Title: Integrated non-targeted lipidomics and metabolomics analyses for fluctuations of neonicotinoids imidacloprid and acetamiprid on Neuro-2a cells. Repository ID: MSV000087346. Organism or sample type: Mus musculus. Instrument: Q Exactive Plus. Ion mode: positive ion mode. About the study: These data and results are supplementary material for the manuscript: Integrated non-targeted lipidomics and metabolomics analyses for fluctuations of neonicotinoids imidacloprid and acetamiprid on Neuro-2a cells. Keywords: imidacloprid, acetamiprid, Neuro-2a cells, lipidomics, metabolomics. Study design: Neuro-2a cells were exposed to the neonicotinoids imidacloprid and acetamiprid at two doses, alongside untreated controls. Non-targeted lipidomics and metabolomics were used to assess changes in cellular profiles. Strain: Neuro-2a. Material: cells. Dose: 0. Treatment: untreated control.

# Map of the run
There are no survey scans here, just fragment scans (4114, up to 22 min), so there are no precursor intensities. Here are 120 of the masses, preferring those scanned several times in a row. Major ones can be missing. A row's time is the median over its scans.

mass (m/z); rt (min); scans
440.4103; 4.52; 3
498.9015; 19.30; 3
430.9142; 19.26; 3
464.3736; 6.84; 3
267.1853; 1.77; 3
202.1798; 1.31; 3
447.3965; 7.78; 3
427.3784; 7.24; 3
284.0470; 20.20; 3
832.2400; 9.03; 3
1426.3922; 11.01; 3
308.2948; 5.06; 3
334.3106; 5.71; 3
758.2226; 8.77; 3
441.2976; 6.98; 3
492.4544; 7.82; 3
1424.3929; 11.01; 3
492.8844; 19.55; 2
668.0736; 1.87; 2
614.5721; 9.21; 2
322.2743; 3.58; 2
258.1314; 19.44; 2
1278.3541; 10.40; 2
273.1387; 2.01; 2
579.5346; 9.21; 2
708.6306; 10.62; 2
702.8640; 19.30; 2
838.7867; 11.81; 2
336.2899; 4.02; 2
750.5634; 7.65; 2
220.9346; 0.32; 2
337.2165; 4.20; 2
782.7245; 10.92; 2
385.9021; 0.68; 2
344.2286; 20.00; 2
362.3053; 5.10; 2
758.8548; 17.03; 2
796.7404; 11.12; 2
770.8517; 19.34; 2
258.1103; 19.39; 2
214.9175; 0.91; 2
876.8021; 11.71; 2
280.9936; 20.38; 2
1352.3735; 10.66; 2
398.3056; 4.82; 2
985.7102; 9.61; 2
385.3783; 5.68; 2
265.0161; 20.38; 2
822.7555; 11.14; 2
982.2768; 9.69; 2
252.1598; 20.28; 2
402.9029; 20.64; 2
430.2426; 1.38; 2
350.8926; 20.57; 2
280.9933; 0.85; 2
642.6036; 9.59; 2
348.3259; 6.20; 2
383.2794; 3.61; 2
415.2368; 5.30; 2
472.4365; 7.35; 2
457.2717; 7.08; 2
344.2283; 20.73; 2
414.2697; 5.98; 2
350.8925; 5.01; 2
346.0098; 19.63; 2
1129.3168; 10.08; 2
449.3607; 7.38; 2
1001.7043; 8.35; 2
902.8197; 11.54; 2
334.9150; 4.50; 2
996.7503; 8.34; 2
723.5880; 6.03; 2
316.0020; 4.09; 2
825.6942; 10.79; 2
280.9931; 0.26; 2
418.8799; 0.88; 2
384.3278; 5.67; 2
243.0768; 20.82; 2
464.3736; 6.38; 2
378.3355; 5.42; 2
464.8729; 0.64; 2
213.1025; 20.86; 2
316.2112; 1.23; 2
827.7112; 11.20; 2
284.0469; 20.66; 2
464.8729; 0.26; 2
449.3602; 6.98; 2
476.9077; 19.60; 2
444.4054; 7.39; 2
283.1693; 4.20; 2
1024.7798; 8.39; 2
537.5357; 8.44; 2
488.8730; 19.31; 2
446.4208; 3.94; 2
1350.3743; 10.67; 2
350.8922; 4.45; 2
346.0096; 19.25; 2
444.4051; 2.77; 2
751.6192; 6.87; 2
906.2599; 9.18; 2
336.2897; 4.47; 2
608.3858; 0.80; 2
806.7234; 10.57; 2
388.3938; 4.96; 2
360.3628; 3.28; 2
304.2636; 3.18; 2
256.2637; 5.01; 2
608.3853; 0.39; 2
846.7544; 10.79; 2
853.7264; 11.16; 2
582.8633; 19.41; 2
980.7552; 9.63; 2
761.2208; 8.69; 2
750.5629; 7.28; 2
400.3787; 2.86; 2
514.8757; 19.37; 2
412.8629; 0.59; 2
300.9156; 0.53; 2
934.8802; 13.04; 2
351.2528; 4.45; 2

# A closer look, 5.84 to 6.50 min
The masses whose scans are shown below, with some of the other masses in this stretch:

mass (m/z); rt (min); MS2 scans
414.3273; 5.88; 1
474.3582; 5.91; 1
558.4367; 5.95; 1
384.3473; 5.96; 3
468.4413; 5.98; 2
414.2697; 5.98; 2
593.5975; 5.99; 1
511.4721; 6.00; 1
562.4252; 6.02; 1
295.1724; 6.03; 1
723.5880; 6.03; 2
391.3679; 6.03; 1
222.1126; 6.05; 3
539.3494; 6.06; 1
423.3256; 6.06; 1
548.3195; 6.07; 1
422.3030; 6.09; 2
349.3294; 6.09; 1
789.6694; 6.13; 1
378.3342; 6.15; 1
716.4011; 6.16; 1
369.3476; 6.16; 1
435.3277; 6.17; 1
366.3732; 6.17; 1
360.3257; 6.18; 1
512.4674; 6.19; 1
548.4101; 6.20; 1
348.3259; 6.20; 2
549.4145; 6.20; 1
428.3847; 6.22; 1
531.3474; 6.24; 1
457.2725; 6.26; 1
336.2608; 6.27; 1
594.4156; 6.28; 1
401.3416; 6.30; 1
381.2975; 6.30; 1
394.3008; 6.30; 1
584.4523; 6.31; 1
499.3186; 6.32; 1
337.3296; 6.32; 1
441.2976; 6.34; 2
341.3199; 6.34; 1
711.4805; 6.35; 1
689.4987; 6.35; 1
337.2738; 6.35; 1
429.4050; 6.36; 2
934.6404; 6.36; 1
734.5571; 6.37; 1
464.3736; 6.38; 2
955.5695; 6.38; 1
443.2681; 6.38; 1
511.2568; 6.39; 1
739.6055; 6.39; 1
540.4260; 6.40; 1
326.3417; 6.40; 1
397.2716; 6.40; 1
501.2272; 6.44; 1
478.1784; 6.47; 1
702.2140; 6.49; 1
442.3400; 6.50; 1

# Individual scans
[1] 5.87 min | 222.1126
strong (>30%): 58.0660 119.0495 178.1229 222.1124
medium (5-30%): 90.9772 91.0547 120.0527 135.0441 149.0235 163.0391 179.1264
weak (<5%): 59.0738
Ion formula C12H16NO3+; adduct and structure open.
Fragment ions: 222.1124 C12H16NO3+ precursor; 178.1229 C11H16NO+ (loss of CO2); 163.0391 C9H7O3+ (loss of C3H9N); 149.0235 C8H5O3+ (loss of C4H11N); 135.0441 C8H7O2+ (loss of C4H9NO); 119.0495 C8H7O+ (loss of C4H9NO2); 91.0547 C7H7+ (loss of C5H9NO3); 58.0660 C3H8N+ (loss of C9H8O3)
Possible structures for C12H16NO3 [M]+ (probability): C[N+](C)(C)CC(=O)c1ccc(C(=O)O)cc1 (in silico) (9%); C[N+](C)(C)C(C(=O)O)C(=O)c1ccccc1 (in silico) (7%); other (84%)

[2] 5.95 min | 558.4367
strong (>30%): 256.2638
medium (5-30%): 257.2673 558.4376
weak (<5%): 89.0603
Candidate ion formulas, none certain: C31H60NO7+ 0.69. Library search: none.

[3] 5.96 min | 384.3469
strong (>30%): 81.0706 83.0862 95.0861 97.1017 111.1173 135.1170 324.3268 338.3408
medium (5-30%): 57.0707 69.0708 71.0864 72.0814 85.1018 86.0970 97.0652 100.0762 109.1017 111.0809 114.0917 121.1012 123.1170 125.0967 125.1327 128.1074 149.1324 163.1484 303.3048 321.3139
Ion formula C23H46NO3+; adduct and structure open.
Fragment ions: 324.3268 C21H42NO+ (loss of C2H4O2); 303.3048 C22H39+; 163.1484 C12H19+; 149.1324 C11H17+; 135.1170 C10H15+; 128.1074 C7H14NO+; 125.1327 C9H17+; 125.0967 C8H13O+; 121.1012 C9H13+; 114.0917 C6H12NO+; 111.1173 C8H15+; 111.0809 C7H11O+; 109.1017 C8H13+; 100.0762 C5H10NO+; 97.1017 C7H13+; 97.0652 C6H9O+; 95.0861 C7H11+; 86.0970 C5H12N+; 85.1018 C6H13+; 83.0862 C6H11+; 81.0706 C6H9+; 72.0814 C4H10N+; 71.0864 C5H11+; 69.0708 C5H9+; 57.0707 C4H9+

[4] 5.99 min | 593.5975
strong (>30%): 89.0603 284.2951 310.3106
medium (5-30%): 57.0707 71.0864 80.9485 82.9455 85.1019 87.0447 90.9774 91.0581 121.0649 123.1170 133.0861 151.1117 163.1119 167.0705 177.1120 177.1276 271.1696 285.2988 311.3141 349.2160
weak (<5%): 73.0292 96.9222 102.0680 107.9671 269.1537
Likely formula C38H76N2O2 ([M+H]+, ion C38H77N2O2+).
Fragment ions: 310.3106 C20H40NO+; 284.2951 C18H38NO+; 177.1276 C12H17O+; 163.1119 C11H15O+; 151.1117 C10H15O+; 121.0649 C8H9O+; 87.0447 C4H7O2+; 85.1019 C6H13+; 73.0292 C3H5O2+; 71.0864 C5H11+; 57.0707 C4H9+
Possible structures for C38H76N2O2 [M+H]+ (probability): N-[1-(octadecanoylamino)ethyl]octadecanamide, CCCCCCCCCCCCCCCCCC(=O)NC(C)NC(=O)CCCCCCCCCCCCCCCCC (41%); CCCCCCCCCCCCCCCCCC(=O)NCCNC(=O)CCCCCCCCCCCCCCCCC (9%); other (50%)

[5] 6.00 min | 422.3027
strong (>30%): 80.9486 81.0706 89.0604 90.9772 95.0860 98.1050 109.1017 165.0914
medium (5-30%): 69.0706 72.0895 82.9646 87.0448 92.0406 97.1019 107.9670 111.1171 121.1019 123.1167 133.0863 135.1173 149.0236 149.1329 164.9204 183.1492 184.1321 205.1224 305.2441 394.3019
Ion formula C23H45KNO3+; adduct and structure open. This ion alone may not settle the call.
Fragment ions: 165.0914 C10H13O2+; 149.1329 C11H17+; 135.1173 C10H15+; 121.1019 C9H13+; 111.1171 C8H15+; 109.1017 C8H13+; 97.1019 C7H13+; 95.0860 C7H11+; 87.0448 C4H7O2+; 81.0706 C6H9+; 69.0706 C5H9+

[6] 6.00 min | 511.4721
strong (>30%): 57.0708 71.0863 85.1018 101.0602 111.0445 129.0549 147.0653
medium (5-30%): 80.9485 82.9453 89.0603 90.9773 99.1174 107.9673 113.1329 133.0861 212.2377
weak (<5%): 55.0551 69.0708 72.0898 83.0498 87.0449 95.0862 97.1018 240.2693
Ion formula C32H63O4+; adduct and structure open.
Fragment ions: 147.0653 C6H11O4+; 129.0549 C6H9O3+; 113.1329 C8H17+; 111.0445 C6H7O2+; 101.0602 C5H9O2+; 99.1174 C7H15+; 97.1018 C7H13+; 95.0862 C7H11+; 87.0449 C4H7O2+; 85.1018 C6H13+; 83.0498 C5H7O+; 71.0863 C5H11+; 69.0708 C5H9+; 57.0708 C4H9+; 55.0551 C4H7+

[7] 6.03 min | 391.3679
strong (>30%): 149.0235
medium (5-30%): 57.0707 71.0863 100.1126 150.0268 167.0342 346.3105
Low-mass fragments fit 100.1126 C6H14N+, 71.0863 C5H11+, 57.0707 C4H9+. Formula: undetermined. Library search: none.

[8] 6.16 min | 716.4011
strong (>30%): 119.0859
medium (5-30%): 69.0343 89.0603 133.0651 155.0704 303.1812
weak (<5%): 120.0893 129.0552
Candidate ion formulas, none certain: C39H58NO11+ 0.53. Under C39H58NO11+: assigned product ions: 303.1812 C15H27O6+, 155.0704 C8H11O3+, 133.0651 C9H9O+, 129.0552 C6H9O3+, 119.0859 C9H11+, 69.0343 C4H5O+. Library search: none.

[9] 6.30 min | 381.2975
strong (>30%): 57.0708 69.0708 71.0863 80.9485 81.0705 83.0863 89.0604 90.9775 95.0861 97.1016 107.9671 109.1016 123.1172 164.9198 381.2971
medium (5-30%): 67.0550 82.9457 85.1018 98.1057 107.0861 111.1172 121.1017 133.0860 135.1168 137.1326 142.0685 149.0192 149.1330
Ion formula probably C21H42NaO4+.
Fragment ions: 381.2971 C21H42NaO4+ precursor; 149.1330 C11H17+; 137.1326 C10H17+; 135.1168 C10H15+; 121.1017 C9H13+; 111.1172 C8H15+; 109.1016 C8H13+; 107.0861 C8H11+; 97.1016 C7H13+; 95.0861 C7H11+; 85.1018 C6H13+; 83.0863 C6H11+; 81.0705 C6H9+; 71.0863 C5H11+; 69.0708 C5H9+; 67.0550 C5H7+; 57.0708 C4H9+

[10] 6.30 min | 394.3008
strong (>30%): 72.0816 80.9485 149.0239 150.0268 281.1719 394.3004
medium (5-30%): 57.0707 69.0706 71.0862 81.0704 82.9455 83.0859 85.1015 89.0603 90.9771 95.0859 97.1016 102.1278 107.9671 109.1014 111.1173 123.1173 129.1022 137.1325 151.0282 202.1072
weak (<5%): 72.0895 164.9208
Low-mass fragments fit 137.1325 C10H17+, 111.1173 C8H15+, 109.1014 C8H13+, 102.1278 C6H16N+, 97.1016 C7H13+, 95.0859 C7H11+, 89.0603 C4H9O2+, 85.1015 C6H13+, 83.0859 C6H11+, 81.0704 C6H9+, 72.0816 C4H10N+, 71.0862 C5H11+, 69.0706 C5H9+, 57.0707 C4H9+. Often a marker: 89.0603 (polyethylene glycol unit); isomers are possible. Formula: undetermined. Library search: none.

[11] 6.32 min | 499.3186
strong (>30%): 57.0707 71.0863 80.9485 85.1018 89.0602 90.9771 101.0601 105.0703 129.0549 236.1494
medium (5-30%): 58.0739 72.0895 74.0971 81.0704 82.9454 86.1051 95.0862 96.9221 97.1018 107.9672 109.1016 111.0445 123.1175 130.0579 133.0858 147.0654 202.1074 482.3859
Ion formula probably C29H48KO4+.
Fragment ions: 147.0654 C6H11O4+; 129.0549 C6H9O3+; 111.0445 C6H7O2+; 109.1016 C8H13+; 105.0703 C8H9+; 101.0601 C5H9O2+; 97.1018 C7H13+; 95.0862 C7H11+; 85.1018 C6H13+; 81.0704 C6H9+; 71.0863 C5H11+; 57.0707 C4H9+

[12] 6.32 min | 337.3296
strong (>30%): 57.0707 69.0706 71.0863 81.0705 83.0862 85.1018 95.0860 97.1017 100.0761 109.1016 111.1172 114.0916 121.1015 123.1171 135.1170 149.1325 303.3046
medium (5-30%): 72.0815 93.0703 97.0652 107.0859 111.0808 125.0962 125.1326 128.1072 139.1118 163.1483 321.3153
Ion formula probably C22H42NO+. The selected precursor is its M+1 isotope peak.

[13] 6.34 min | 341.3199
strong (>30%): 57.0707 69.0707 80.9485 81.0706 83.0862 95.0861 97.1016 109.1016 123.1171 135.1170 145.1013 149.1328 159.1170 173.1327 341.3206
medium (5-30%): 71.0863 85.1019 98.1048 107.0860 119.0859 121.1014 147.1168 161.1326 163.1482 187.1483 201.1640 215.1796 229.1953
Ion formula probably C25H41+.
Fragment ions: 341.3206 C25H41+ precursor; 229.1953 C17H25+ (loss of C8H16); 215.1796 C16H23+ (loss of C9H18); 201.1640 C15H21+ (loss of C10H20); 187.1483 C14H19+ (loss of C11H22); 173.1327 C13H17+ (loss of C12H24); 163.1482 C12H19+ (loss of C13H22); 161.1326 C12H17+ (loss of C13H24); 159.1170 C12H15+ (loss of C13H26); 149.1328 C11H17+ (loss of C14H24); 147.1168 C11H15+ (loss of C14H26); 145.1013 C11H13+ (loss of C14H28); 135.1170 C10H15+; 121.1014 C9H13+; 119.0859 C9H11+; 109.1016 C8H13+; 107.0860 C8H11+; 97.1016 C7H13+; 95.0861 C7H11+; 85.1019 C6H13+; 83.0862 C6H11+; 81.0706 C6H9+; 71.0863 C5H11+; 69.0707 C5H9+; 57.0707 C4H9+
Possible structures for C25H42O [M+H-H2O]+ (probability): Nymphayol, CCCCC(C)C1CCC2C3CC=C4CC(O)CCC4(C)C3CCC12C (37%); CC(C)CCC(C)C1CCC2C3CC=C4CC(O)CCC4C3CCC12C (8%); CC(C)CC(C)C1CCC2C3CC=C4CC(O)CCC4(C)C3CCC12C (6%); other (49%)

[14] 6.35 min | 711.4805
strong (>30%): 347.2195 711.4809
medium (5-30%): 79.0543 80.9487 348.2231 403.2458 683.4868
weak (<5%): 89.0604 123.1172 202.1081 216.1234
Ion formula probably C41H68NaO8+.
Fragment ions: 711.4809 C41H68NaO8+ precursor; 683.4868 C40H68NaO7+ (loss of CO); 403.2458 C22H36NaO5+; 347.2195 C19H32NaO4+; 79.0543 C6H7+

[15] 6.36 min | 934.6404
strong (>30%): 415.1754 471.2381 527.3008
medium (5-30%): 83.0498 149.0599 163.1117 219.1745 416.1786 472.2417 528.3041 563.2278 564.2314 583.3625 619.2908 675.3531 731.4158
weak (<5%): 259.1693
[M+NH4]+ of C56H84O10, probably CC(C)(C)c1cc(CCC(=O)OCC(CO)(COC(=O)CCc2cc(C(C)(C)C)c(O)c(C(C)(C)C)c2)COC(=O)CCc2cc(C(C)(C)C)c(O)c(C(C)(C)C)c2)cc(C(C)(C)C)c1O.
Fragment ions: 583.3625 C35H51O7+; 527.3008 C31H43O7+; 471.2381 C27H35O7+; 415.1754 C23H27O7+; 259.1693 C17H23O2+; 219.1745 C15H23O+ (piece *Cc1cc(C(C)(C)C)c(O)c(C(C)(C)C)c1); 163.1117 C11H15O+; 149.0599 C9H9O2+; 83.0498 C5H7O+
Possible structures for C56H84O10 [M+NH4]+ (probability): CC(C)(C)c1cc(CCC(=O)OCC(CO)(COC(=O)CCc2cc(C(C)(C)C)c(O)c(C(C)(C)C)c2)COC(=O)CCc2cc(C(C)(C)C)c(O)c(C(C)(C)C)c2)cc(C(C)(C)C)c1O (74%); other (26%)

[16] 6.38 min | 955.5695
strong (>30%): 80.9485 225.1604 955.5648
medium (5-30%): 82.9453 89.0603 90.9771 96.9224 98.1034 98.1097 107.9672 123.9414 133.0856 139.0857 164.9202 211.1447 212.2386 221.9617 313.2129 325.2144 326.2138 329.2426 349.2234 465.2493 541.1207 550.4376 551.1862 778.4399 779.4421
Comes out with scan 15, and the two masses fit one molecule, C56H84O10, as [M+NH4]+ there and [M+K]+ here. Going by this scan only: Low-mass fragments fit 89.0603 C4H9O2+. Often a marker: 89.0603 (polyethylene glycol unit); isomers are possible. Formula: undetermined. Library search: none.

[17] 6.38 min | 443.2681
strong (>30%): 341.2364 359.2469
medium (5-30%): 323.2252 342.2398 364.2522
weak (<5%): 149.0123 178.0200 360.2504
Candidate ion formulas, none certain: C21H39N4O4S+ 0.16. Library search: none.

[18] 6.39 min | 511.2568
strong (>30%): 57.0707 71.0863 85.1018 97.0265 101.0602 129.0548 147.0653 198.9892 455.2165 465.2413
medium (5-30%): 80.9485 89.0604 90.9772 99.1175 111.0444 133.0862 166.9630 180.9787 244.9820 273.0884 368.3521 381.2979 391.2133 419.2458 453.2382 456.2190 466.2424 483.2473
Low-mass fragments fit 133.0862 C6H13O3+, 111.0444 C6H7O2+, 101.0602 C5H9O2+, 99.1175 C7H15+, 89.0604 C4H9O2+, 85.1018 C6H13+, 71.0863 C5H11+, 57.0707 C4H9+. Often a marker: 89.0604 (polyethylene glycol unit); isomers are possible. Formula: undetermined. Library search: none.

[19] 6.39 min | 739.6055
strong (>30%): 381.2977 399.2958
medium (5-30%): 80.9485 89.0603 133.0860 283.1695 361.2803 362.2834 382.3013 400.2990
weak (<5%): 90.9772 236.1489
Ion formula C42H84NaO8+; adduct and structure open.

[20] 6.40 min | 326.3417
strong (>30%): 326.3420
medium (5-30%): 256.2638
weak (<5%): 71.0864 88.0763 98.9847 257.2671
Likely formula C21H43NO ([M+H]+, ion C21H44NO+).
Fragment ions: 326.3420 C21H44NO+ precursor; 256.2638 C16H34NO+ (loss of C5H10); 88.0763 C4H10NO+; 71.0864 C5H11+
Possible structures for C21H43NO [M+H]+ (probability): amylamine-C16:0, CCCCCCCCCCCCCCCC(=O)NCCCCC (16%); N-(3-methylbutyl)hexadecanamide, CCCCCCCCCCCCCCCC(=O)NCCC(C)C (10%); CCCCCCCCCCCCCCCC(=O)NCC(C)CC (in silico) (6%); other (68%)

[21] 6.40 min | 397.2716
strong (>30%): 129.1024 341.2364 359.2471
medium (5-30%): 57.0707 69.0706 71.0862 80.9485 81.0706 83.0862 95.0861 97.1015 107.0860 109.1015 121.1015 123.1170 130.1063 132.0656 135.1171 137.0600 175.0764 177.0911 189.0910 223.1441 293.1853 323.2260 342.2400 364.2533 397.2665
Low-mass fragments fit 135.1171 C10H15+, 132.0656 C5H10NO3+, 121.1015 C9H13+, 109.1015 C8H13+, 107.0860 C8H11+, 97.1015 C7H13+, 95.0861 C7H11+, 83.0862 C6H11+, 81.0706 C6H9+, 71.0862 C5H11+, 69.0706 C5H9+, 57.0707 C4H9+. Formula: undetermined. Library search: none.

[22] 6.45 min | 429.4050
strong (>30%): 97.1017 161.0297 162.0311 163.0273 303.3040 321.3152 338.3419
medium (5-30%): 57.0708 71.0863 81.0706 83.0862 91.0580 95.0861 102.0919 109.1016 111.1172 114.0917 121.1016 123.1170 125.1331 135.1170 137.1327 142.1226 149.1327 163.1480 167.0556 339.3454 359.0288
Ion formula probably C25H53N2O3+. This scan alone may not settle the call.
Fragment ions: 338.3419 C22H44NO+ (loss of C3H9NO2); 321.3152 C22H41O+; 163.1480 C12H19+; 149.1327 C11H17+; 142.1226 C8H16NO+; 137.1327 C10H17+; 135.1170 C10H15+; 125.1331 C9H17+; 121.1016 C9H13+; 114.0917 C6H12NO+; 111.1172 C8H15+; 109.1016 C8H13+; 102.0919 C5H12NO+; 97.1017 C7H13+; 95.0861 C7H11+; 83.0862 C6H11+; 81.0706 C6H9+; 71.0863 C5H11+; 57.0708 C4H9+

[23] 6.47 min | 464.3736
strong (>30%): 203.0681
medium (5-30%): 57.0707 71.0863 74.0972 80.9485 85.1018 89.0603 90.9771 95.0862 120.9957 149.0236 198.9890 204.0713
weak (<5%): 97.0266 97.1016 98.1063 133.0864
Ion formula probably C28H50NO4+.

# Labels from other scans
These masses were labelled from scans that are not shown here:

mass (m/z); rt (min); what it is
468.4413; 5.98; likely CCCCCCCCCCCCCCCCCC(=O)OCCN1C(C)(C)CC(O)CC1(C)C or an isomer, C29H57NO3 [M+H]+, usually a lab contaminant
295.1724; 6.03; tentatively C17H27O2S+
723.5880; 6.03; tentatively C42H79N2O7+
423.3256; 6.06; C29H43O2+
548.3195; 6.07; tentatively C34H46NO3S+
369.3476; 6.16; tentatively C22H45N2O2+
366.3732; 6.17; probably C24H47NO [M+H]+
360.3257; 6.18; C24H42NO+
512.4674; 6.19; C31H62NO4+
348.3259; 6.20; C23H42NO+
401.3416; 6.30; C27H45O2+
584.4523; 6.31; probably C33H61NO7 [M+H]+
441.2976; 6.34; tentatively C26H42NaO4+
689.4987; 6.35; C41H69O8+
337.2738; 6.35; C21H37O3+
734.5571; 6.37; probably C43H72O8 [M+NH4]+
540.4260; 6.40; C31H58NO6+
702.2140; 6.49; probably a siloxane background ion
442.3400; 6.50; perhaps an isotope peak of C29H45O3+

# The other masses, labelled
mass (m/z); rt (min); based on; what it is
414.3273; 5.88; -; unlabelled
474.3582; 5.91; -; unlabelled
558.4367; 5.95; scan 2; unlabelled
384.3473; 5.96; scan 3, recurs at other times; C23H46NO3+ (perhaps background, or a peak's tail)
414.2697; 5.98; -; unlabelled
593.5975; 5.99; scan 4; probably C38H76N2O2 [M+H]+
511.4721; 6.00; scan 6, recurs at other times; C32H63O4+ (perhaps background, or a peak's tail)
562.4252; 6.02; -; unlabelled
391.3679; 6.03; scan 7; unlabelled
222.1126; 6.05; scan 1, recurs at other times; C12H16NO3+ (perhaps background, or a peak's tail)
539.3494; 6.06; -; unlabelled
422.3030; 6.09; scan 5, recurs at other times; probably C23H45KNO3+ (perhaps background, or a peak's tail)
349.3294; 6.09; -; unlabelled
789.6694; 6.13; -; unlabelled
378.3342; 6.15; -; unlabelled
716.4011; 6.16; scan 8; unlabelled
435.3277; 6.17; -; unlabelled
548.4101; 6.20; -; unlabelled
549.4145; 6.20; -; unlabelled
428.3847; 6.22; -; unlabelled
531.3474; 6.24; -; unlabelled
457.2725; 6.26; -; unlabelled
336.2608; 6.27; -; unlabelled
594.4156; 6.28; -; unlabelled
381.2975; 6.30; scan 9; tentatively C21H42NaO4+
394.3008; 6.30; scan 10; unlabelled
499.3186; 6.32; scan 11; tentatively C29H48KO4+
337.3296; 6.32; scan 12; perhaps an isotope peak of C22H42NO+
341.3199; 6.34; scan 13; tentatively C25H41+
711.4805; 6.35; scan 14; tentatively C41H68NaO8+
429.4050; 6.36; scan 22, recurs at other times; tentatively C25H53N2O3+ (perhaps background, or a peak's tail)
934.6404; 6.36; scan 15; likely CC(C)(C)c1cc(CCC(=O)OCC(CO)(COC(=O)CCc2cc(C(C)(C)C)c(O)c(C(C)(C)C)c2)COC(=O)CCc2cc(C(C)(C)C)c(O)c(C(C)(C)C)c2)cc(C(C)(C)C)c1O, C56H84O10 [M+NH4]+, usually a lab contaminant
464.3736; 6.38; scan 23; tentatively C28H50NO4+
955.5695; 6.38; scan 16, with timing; probably [M+K]+ of the molecule that gives 934.6404 (C56H84O10), usually a lab contaminant
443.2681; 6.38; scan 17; unlabelled
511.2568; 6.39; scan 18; unlabelled
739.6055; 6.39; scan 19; probably C42H84NaO8+
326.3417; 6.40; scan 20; probably C21H43NO [M+H]+
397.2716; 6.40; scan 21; unlabelled
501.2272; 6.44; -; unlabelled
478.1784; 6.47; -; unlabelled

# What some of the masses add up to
- At 6.36 min, 2 masses probably come from one molecule, likely CC(C)(C)c1cc(CCC(=O)OCC(CO)(COC(=O)CCc2cc(C(C)(C)C)c(O)c(C(C)(C)C)c2)COC(=O)CCc2cc(C(C)(C)C)c(O)c(C(C)(C)C)c2)cc(C(C)(C)C)c1O (C56H84O10), usually a lab contaminant: 934.6404 [M+NH4]+ and 955.5695 [M+K]+.